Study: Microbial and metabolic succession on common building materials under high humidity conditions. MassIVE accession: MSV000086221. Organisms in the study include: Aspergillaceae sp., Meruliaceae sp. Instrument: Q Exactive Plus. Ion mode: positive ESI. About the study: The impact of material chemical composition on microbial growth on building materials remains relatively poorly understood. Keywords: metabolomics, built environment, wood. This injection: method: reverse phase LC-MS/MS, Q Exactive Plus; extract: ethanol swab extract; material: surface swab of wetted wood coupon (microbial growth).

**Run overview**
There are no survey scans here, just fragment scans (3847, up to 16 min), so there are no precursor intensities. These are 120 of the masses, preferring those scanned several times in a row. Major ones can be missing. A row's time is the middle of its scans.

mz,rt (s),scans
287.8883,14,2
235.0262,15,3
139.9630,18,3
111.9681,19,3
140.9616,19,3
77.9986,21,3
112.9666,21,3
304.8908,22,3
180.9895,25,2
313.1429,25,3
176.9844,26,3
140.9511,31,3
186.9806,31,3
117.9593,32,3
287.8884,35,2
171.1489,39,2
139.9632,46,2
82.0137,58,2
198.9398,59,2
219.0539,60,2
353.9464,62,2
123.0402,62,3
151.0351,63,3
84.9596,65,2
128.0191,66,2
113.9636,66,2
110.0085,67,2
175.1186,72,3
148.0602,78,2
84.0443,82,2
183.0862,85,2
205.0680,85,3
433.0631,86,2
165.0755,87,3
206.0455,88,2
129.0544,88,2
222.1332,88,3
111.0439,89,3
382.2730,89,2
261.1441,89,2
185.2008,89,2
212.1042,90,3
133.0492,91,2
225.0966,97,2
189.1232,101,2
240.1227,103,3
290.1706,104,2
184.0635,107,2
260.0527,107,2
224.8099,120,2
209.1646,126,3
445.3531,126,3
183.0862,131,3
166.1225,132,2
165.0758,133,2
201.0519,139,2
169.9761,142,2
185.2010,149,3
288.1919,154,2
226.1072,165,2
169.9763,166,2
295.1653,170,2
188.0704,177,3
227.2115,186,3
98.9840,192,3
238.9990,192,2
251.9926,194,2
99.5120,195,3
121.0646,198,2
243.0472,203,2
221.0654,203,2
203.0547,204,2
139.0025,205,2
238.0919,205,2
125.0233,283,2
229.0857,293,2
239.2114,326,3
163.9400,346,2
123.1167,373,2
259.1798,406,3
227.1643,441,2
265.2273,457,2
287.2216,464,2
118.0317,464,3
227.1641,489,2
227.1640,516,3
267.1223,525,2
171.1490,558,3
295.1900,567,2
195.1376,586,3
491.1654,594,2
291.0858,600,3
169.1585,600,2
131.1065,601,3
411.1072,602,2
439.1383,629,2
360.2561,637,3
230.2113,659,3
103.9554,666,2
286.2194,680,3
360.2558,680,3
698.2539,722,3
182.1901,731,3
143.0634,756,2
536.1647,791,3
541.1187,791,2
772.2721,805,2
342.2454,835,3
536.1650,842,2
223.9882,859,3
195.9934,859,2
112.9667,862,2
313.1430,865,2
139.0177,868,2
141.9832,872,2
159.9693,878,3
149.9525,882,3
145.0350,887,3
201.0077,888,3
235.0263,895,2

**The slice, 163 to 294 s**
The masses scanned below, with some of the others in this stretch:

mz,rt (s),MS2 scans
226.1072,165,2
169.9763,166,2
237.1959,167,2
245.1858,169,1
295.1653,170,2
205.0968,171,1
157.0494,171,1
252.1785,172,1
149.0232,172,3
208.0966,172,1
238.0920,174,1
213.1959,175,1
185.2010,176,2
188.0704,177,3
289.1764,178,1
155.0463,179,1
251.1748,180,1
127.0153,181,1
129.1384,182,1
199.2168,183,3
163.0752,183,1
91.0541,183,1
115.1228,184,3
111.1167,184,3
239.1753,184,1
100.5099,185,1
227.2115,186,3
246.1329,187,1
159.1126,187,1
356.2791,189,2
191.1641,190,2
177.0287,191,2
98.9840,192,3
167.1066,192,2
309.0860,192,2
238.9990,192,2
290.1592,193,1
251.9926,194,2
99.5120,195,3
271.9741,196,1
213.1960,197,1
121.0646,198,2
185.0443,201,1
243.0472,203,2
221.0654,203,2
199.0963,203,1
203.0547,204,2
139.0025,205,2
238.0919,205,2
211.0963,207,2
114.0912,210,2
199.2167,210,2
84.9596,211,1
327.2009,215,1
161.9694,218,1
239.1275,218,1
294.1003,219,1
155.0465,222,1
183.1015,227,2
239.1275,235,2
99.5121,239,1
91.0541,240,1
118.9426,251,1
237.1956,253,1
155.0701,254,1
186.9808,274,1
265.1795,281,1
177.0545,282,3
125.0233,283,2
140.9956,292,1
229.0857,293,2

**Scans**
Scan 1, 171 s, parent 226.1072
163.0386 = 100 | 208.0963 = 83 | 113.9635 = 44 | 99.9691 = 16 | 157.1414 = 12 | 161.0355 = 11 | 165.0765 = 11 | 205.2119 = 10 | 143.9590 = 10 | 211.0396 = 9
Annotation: The ion is C11H16NO4+. (p = 0.99).
Ranked candidates for C11H12O4 [M+NH4]+:
  Ethyl caffeate, CCOC(=O)C=Cc1ccc(O)c(O)c1: 0.26
  other: 0.74

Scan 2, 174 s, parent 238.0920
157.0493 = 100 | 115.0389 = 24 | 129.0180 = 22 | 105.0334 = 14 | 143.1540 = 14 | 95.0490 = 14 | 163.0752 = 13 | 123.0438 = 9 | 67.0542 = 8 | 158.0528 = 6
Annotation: Fragments: 157.0493 C7H9O4+, 129.0180 C5H5O4+, 115.0389 C5H7O3+, 105.0334 C7H5O+. Likely formula C8H12O7 ([M+NH4]+, ion C8H16NO7+). (p = 0.99) Class: Carboxylic acids and derivatives.

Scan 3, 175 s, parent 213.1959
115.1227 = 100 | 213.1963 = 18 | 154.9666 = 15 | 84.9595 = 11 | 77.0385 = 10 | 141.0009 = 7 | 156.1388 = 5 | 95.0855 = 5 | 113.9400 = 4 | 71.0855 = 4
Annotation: Likely formula C12H24N2O ([M+H]+, ion C12H25N2O+). (p = 0.96)

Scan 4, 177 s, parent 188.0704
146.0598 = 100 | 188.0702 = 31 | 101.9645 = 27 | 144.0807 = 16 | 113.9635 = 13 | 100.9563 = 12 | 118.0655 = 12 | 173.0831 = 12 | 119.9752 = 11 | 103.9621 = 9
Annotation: Assigned ions: 146.0598 C9H8NO+, 144.0807 C10H10N+, 118.0655 C8H8N+. The ion is C11H10NO2+. (p = 1.00)

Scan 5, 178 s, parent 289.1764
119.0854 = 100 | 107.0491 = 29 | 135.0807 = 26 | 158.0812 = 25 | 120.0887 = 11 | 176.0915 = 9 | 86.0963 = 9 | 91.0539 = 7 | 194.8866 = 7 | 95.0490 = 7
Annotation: Small ions: 158.0812 C7H12NO3+, 135.0807 C9H11O+, 119.0854 C9H11+, 107.0491 C7H7O+, 86.0963 C5H12N+. Tentative formulas, best first: C13H25N2O5+ 0.22.

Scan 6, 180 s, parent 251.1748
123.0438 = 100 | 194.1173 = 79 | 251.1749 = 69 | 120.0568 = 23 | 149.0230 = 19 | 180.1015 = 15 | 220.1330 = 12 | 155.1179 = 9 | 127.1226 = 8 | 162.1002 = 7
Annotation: Assigned product ions: 194.1173 C11H16NO2+, 180.1015 C10H14NO2+, 123.0438 C7H7O2+. Likely formula C14H22N2O2 ([M+H]+, ion C14H23N2O2+). (p = 0.99)

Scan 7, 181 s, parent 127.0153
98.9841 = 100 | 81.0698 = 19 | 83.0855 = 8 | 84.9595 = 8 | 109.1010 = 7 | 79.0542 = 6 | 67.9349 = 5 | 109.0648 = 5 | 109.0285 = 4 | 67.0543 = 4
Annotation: Mass differences fit C2H4 to 98.9841. Tentatively Ethyl dihydrogen phosphate, CCOP(=O)(O)O (C2H7O4P, [M+H]+). (p = 0.51). Class: Organic phosphoric acids and derivatives.
Ranked candidates for C2H7O4P [M+H]+:
  Ethyl dihydrogen phosphate, CCOP(=O)(O)O: 0.51
  other: 0.49

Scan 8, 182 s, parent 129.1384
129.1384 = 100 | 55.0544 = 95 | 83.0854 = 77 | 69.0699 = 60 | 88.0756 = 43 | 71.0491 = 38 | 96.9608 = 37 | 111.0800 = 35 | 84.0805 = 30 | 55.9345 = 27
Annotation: Mass differences fit C2H7N to 84.0805. Fragments: 83.0854 C6H11+, 69.0699 C5H9+, 55.0544 C4H7+. Likely formula C7H16N2 ([M+H]+, ion C7H17N2+).

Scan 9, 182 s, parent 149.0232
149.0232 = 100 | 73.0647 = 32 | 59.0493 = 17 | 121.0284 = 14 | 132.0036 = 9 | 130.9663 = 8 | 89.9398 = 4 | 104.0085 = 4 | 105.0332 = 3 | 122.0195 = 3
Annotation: Mass differences fit CO to 121.0284, CO2 to 105.0332. Ion formula probably C8H5O3+. This spectrum alone may not be enough to confirm it.

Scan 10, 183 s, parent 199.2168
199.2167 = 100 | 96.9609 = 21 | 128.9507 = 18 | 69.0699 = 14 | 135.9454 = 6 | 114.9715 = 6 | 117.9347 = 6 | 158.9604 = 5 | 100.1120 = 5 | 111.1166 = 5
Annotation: Assigned ions: 111.1166 C8H15+, 100.1120 C6H14N+, 69.0699 C5H9+. Likely formula C12H26N2 ([M+H]+, ion C12H27N2+).

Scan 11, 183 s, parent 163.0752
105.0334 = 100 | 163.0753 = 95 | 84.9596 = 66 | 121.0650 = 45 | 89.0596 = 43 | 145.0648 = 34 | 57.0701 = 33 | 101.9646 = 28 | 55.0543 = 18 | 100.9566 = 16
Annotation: Mass differences fit H2O to 145.0648, C2H2O to 121.0650. Likely formula C10H10O2 ([M+H]+, ion C10H11O2+).

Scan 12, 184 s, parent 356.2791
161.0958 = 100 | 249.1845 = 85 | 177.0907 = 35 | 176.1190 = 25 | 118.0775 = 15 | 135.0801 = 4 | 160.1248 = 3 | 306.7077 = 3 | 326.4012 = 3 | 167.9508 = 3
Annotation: Fragments: 177.0907 C11H13O2+, 161.0958 C11H13O+, 135.0801 C9H11O+. Tentatively 1,4-bis(2-tert-butylperoxypropan-2-yl)benzene, CC(C)(C)OOC(C)(C)c1ccc(C(C)(C)OOC(C)(C)C)cc1 (C20H34O4, [M+NH4]+). (p = 0.57).
Ranked candidates for C20H34O4 [M+NH4]+:
  1,4-bis(2-tert-butylperoxypropan-2-yl)benzene, CC(C)(C)OOC(C)(C)c1ccc(C(C)(C)OOC(C)(C)C)cc1: 0.57
  other: 0.43

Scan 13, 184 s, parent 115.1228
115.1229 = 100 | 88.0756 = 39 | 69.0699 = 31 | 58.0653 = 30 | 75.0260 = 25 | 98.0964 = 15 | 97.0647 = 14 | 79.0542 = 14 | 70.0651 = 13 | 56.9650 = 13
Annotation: Mass differences fit NH3 to 98.0964, C2H7N to 70.0651. Fragment formulas: 98.0964 C6H12N+, 70.0651 C4H8N+, 69.0699 C5H9+, 58.0653 C3H8N+. The ion is C6H15N2+.

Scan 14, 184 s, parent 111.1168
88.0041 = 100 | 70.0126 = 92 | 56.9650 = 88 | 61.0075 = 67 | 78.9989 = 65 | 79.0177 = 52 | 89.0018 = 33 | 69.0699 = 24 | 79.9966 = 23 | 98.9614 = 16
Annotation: Mass differences fit C3H6 to 69.0699. Ion formula probably C8H15+. May be an in-source fragment. Much of the strong signal is not assigned to this ion.

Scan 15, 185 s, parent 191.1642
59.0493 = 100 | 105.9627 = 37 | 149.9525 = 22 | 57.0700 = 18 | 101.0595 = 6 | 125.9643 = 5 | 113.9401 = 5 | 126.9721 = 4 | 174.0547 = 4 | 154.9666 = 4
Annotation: Likely formula C10H22O3 ([M+H]+, ion C10H23O3+). (p = 0.81). Class: Organooxygen compounds.
Ranked candidates for C10H22O3 [M+H]+:
  1-(1-butoxypropan-2-yloxy)propan-2-ol, CCCCOCC(C)OCC(C)O: 0.18
  2-(2-butoxypropoxy)propan-1-ol, CCCCOC(C)COC(C)CO: 0.05
  other: 0.77

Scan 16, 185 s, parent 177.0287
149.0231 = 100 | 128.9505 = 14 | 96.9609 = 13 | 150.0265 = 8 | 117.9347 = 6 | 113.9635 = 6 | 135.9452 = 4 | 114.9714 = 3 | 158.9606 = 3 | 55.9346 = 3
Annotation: Ion formula probably C4H11NaO4P+. This ion alone may not settle the call. Much of the strong signal is not assigned to this ion.

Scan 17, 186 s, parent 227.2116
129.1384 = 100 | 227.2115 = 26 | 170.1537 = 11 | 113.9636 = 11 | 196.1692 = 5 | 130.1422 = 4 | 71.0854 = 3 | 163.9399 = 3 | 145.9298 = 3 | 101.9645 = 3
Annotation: Likely formula C13H26N2O ([M+H]+, ion C13H27N2O+). (p = 0.92).
Ranked candidates for C13H26N2O [M+H]+:
  2-ethyl-1-(3,4,5-trimethylpiperazin-1-yl)butan-1-one, CCC(CC)C(=O)N1CC(C)N(C)C(C)C1: 0.17
  1-[(2S,5R)-2,4,5-trimethylpiperazin-1-yl]hexan-1-one, CCCCCC(=O)N1CC(C)N(C)CC1C: 0.03
  other: 0.80

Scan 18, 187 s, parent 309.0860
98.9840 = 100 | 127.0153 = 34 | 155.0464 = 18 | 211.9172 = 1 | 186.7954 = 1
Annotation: The ion is C8H23O8P2+. (p = 0.95) Class: Organic phosphoric acids and derivatives.

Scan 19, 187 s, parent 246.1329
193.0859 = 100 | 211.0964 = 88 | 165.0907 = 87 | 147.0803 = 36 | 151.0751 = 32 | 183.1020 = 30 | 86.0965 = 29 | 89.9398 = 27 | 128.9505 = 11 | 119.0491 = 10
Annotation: Fragment formulas: 211.0964 C11H15O4+, 193.0859 C11H13O3+. The ion is C11H20NO5+. (p = 1.00)

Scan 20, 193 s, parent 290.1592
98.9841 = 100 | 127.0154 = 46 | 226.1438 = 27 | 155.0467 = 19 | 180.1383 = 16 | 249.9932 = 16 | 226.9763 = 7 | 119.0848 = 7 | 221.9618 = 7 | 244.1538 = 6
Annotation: Mass differences fit CH2O2 + H2O to 226.1438.

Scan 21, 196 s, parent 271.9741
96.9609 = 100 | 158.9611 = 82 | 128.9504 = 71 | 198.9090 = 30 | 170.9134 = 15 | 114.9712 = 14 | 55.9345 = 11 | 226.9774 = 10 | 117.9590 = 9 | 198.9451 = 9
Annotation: Likely inorganic or metal-containing ion. (p = 0.65)

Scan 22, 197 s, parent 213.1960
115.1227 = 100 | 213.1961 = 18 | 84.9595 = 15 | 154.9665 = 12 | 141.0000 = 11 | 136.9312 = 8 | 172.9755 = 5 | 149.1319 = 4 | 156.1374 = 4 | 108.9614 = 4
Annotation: Likely formula C12H24N2O ([M+H]+, ion C12H25N2O+). (p = 0.94)

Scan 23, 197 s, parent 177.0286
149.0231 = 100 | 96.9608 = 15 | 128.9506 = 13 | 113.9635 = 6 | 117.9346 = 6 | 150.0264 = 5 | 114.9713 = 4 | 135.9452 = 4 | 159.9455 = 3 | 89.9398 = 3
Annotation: Tentative formulas, best first: C8H5N2O3+ 0.22.

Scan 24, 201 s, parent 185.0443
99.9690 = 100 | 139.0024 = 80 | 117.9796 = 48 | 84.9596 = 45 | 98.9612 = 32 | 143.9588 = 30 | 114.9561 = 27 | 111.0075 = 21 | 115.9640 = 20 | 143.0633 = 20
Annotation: Mass differences fit C2H6O to 139.0024. Likely formula C8H8O5 ([M+H]+, ion C8H9O5+). Much of the strong signal is not assigned to this ion.

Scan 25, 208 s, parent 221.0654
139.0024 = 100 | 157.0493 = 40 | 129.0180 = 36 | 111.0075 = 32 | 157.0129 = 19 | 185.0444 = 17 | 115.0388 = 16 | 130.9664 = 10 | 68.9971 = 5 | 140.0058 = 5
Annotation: Likely formula C8H12O7 ([M+H]+, ion C8H13O7+). (p = 0.98). Class: Carboxylic acids and derivatives.
Ranked candidates for C8H12O7 [M+H]+:
  2-(2-ethoxy-2-oxoethyl)-2-hydroxybutanedioic acid, CCOC(=O)CC(O)(CC(=O)O)C(=O)O: 0.40
  Citronensauredimethylester, COC(=O)CC(O)(CC(=O)OC)C(=O)O: 0.04
  3-ethoxycarbonyl-3-hydroxypentanedioic acid, CCOC(=O)C(O)(CC(=O)O)CC(=O)O: 0.03
  other: 0.53

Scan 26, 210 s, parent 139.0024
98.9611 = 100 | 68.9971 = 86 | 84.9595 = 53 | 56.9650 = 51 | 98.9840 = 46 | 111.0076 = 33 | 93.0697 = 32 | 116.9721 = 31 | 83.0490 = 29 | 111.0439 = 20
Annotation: Mass differences fit CO to 111.0076. Assigned product ions: 111.0076 C5H3O3+, 68.9971 C3HO2+. Ion formula probably C6H3O4+. Much of the strong signal is not assigned to this ion.

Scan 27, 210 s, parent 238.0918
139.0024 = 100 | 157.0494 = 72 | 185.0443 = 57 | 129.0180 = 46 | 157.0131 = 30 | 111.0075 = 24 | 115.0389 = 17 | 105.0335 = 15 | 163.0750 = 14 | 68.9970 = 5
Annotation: Comes out with scan 25, and together they fit one molecule, C8H12O7, as [M+H]+ there and [M+NH4]+ here. So this ion is probably C8H16NO7+.
Ranked candidates for C8H12O7 [M+NH4]+:
  2-(2-ethoxy-2-oxoethyl)-2-hydroxybutanedioic acid, CCOC(=O)CC(O)(CC(=O)O)C(=O)O: 0.24
  3-ethoxycarbonyl-3-hydroxypentanedioic acid, CCOC(=O)C(O)(CC(=O)O)CC(=O)O: 0.06
  other: 0.70

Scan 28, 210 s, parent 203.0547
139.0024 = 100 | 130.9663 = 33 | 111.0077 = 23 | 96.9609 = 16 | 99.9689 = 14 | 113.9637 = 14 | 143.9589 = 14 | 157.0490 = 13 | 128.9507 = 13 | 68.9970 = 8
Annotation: Comes out with scan 25, and together they fit one molecule, C8H12O7, as [M+H]+ there and [M+H-H2O]+ here. The ion is then C8H11O6+.

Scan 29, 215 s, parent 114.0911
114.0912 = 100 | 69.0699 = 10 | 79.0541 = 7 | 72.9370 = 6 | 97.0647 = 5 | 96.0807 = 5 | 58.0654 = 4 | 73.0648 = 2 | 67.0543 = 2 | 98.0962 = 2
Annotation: Mass differences fit NH3 to 97.0647, H2O to 96.0807, H2O + NH3 to 79.0541, CH3NO to 69.0699. Fragments: 97.0647 C6H9O+, 96.0807 C6H10N+, 79.0541 C6H7+, 73.0648 C4H9O+, 69.0699 C5H9+, 58.0654 C3H8N+. Likely formula C6H11NO ([M+H]+, ion C6H12NO+). (p = 0.78).
Ranked candidates for C6H11NO [M+H]+:
  Caprolactam, OC1=NCCCCC1: 0.29
  oxepan-2-imine, N=C1CCCCCO1: 0.05
  other: 0.66

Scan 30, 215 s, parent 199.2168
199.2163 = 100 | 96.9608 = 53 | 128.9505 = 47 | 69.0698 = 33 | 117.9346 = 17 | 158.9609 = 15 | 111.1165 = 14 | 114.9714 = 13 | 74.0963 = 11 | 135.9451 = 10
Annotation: Likely formula C12H26N2 ([M+H]+, ion C12H27N2+).

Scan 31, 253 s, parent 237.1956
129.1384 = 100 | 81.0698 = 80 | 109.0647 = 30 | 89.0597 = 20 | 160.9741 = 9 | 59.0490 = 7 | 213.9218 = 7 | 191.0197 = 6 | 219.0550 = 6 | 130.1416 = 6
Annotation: Peaks explained: 129.1384 C7H17N2+, 109.0647 C7H9O+, 81.0698 C6H9+. Likely formula C14H24N2O ([M+H]+, ion C14H25N2O+). (p = 0.87)

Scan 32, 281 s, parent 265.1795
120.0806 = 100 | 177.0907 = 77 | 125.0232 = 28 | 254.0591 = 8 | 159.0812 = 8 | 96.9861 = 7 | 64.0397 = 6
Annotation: Small ions: 125.0232 C6H5O3+.

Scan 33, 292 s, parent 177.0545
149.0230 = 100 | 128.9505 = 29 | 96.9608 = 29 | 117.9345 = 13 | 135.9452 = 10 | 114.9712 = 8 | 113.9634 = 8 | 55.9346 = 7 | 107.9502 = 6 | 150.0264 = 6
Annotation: Mass differences fit C2H4 to 149.0230. Tentatively Monoethyl phthalate, CCOC(=O)c1ccccc1C(=O)O (C10H10O4, [M+H-H2O]+). (p = 0.52).
Ranked candidates for C10H10O4 [M+H-H2O]+:
  Monoethyl phthalate, CCOC(=O)c1ccccc1C(=O)O: 0.52
  other: 0.48

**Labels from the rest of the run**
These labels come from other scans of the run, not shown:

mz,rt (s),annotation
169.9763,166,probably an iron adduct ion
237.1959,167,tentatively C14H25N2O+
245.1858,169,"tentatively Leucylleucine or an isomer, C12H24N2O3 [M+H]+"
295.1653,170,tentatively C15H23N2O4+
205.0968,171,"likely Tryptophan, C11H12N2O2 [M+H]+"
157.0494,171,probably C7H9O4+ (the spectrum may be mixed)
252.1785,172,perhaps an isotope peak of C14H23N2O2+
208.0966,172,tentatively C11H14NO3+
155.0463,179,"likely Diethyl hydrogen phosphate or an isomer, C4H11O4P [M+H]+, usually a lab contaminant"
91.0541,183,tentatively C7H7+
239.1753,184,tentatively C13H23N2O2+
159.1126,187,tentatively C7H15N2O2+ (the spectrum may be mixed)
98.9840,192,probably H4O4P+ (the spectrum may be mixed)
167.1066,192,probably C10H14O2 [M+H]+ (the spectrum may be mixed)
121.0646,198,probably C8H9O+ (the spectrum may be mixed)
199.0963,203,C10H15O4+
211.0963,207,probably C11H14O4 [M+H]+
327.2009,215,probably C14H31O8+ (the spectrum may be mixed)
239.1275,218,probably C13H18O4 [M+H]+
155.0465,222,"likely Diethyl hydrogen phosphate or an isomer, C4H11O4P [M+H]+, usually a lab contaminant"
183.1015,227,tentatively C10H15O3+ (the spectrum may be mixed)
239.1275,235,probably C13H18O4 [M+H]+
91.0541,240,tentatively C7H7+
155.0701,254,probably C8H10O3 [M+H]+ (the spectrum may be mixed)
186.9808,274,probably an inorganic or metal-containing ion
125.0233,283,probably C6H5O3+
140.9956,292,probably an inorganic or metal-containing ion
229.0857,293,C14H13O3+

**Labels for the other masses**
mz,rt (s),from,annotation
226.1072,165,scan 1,C11H16NO4+
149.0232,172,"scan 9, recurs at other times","tentatively C8H5O3+ (perhaps background, or a peak's tail)"
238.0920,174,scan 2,probably C8H12O7 [M+NH4]+
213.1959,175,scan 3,probably C12H24N2O [M+H]+
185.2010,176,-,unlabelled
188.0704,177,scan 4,C11H10NO2+
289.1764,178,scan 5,unlabelled
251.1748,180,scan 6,probably C14H22N2O2 [M+H]+
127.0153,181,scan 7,"tentatively Ethyl dihydrogen phosphate, C2H7O4P [M+H]+"
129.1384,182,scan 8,probably C7H16N2 [M+H]+
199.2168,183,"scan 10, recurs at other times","probably C12H26N2 [M+H]+ (perhaps background, or a peak's tail)"
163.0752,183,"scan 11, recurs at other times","probably C10H10O2 [M+H]+ (perhaps background, or a peak's tail)"
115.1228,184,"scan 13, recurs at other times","probably C6H15N2+ (perhaps background, or a peak's tail)"
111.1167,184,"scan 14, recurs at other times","tentatively C8H15+ (the spectrum may be mixed) (perhaps background, or a peak's tail)"
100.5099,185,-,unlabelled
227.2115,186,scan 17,probably C13H26N2O [M+H]+
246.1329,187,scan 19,C11H20NO5+
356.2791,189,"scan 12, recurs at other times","tentatively 1,4-bis(2-tert-butylperoxypropan-2-yl)benzene, C20H34O4 [M+NH4]+, usually a lab contaminant (perhaps background, or a peak's tail)"
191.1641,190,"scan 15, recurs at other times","probably C10H22O3 [M+H]+ (perhaps background, or a peak's tail)"
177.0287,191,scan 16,tentatively C4H11NaO4P+ (the spectrum may be mixed)
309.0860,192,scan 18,C8H23O8P2+
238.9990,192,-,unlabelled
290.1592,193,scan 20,unlabelled
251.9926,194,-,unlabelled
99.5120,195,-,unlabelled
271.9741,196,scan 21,probably an inorganic or metal-containing ion
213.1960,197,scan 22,probably C12H24N2O [M+H]+
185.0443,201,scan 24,probably C8H8O5 [M+H]+ (the spectrum may be mixed)
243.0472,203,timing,probably [M+Na]+ of the molecule that gives 221.0654 (C8H12O7)
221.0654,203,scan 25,probably C8H12O7 [M+H]+
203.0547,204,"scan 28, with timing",probably [M+H-H2O]+ of the molecule that gives 221.0654 (C8H12O7)
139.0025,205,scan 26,tentatively C6H3O4+ (the spectrum may be mixed)
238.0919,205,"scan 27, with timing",probably [M+NH4]+ of the molecule that gives 221.0654 (C8H12O7)
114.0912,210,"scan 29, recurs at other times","probably C6H11NO [M+H]+ (perhaps background, or a peak's tail)"
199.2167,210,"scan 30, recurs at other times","probably C12H26N2 [M+H]+ (perhaps background, or a peak's tail)"
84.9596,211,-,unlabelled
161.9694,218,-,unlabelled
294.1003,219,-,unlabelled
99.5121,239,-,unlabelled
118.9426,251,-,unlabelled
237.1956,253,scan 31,probably C14H24N2O [M+H]+
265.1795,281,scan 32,unlabelled
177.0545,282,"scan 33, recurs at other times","tentatively Monoethyl phthalate, C10H10O4 [M+H-H2O]+, usually a lab contaminant (perhaps background, or a peak's tail)"

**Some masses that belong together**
- At 203 s, 4 masses probably come from one molecule, C8H12O7: 221.0654 [M+H]+, 243.0472 [M+Na]+, 238.0919 [M+NH4]+ and 203.0547 [M+H-H2O]+.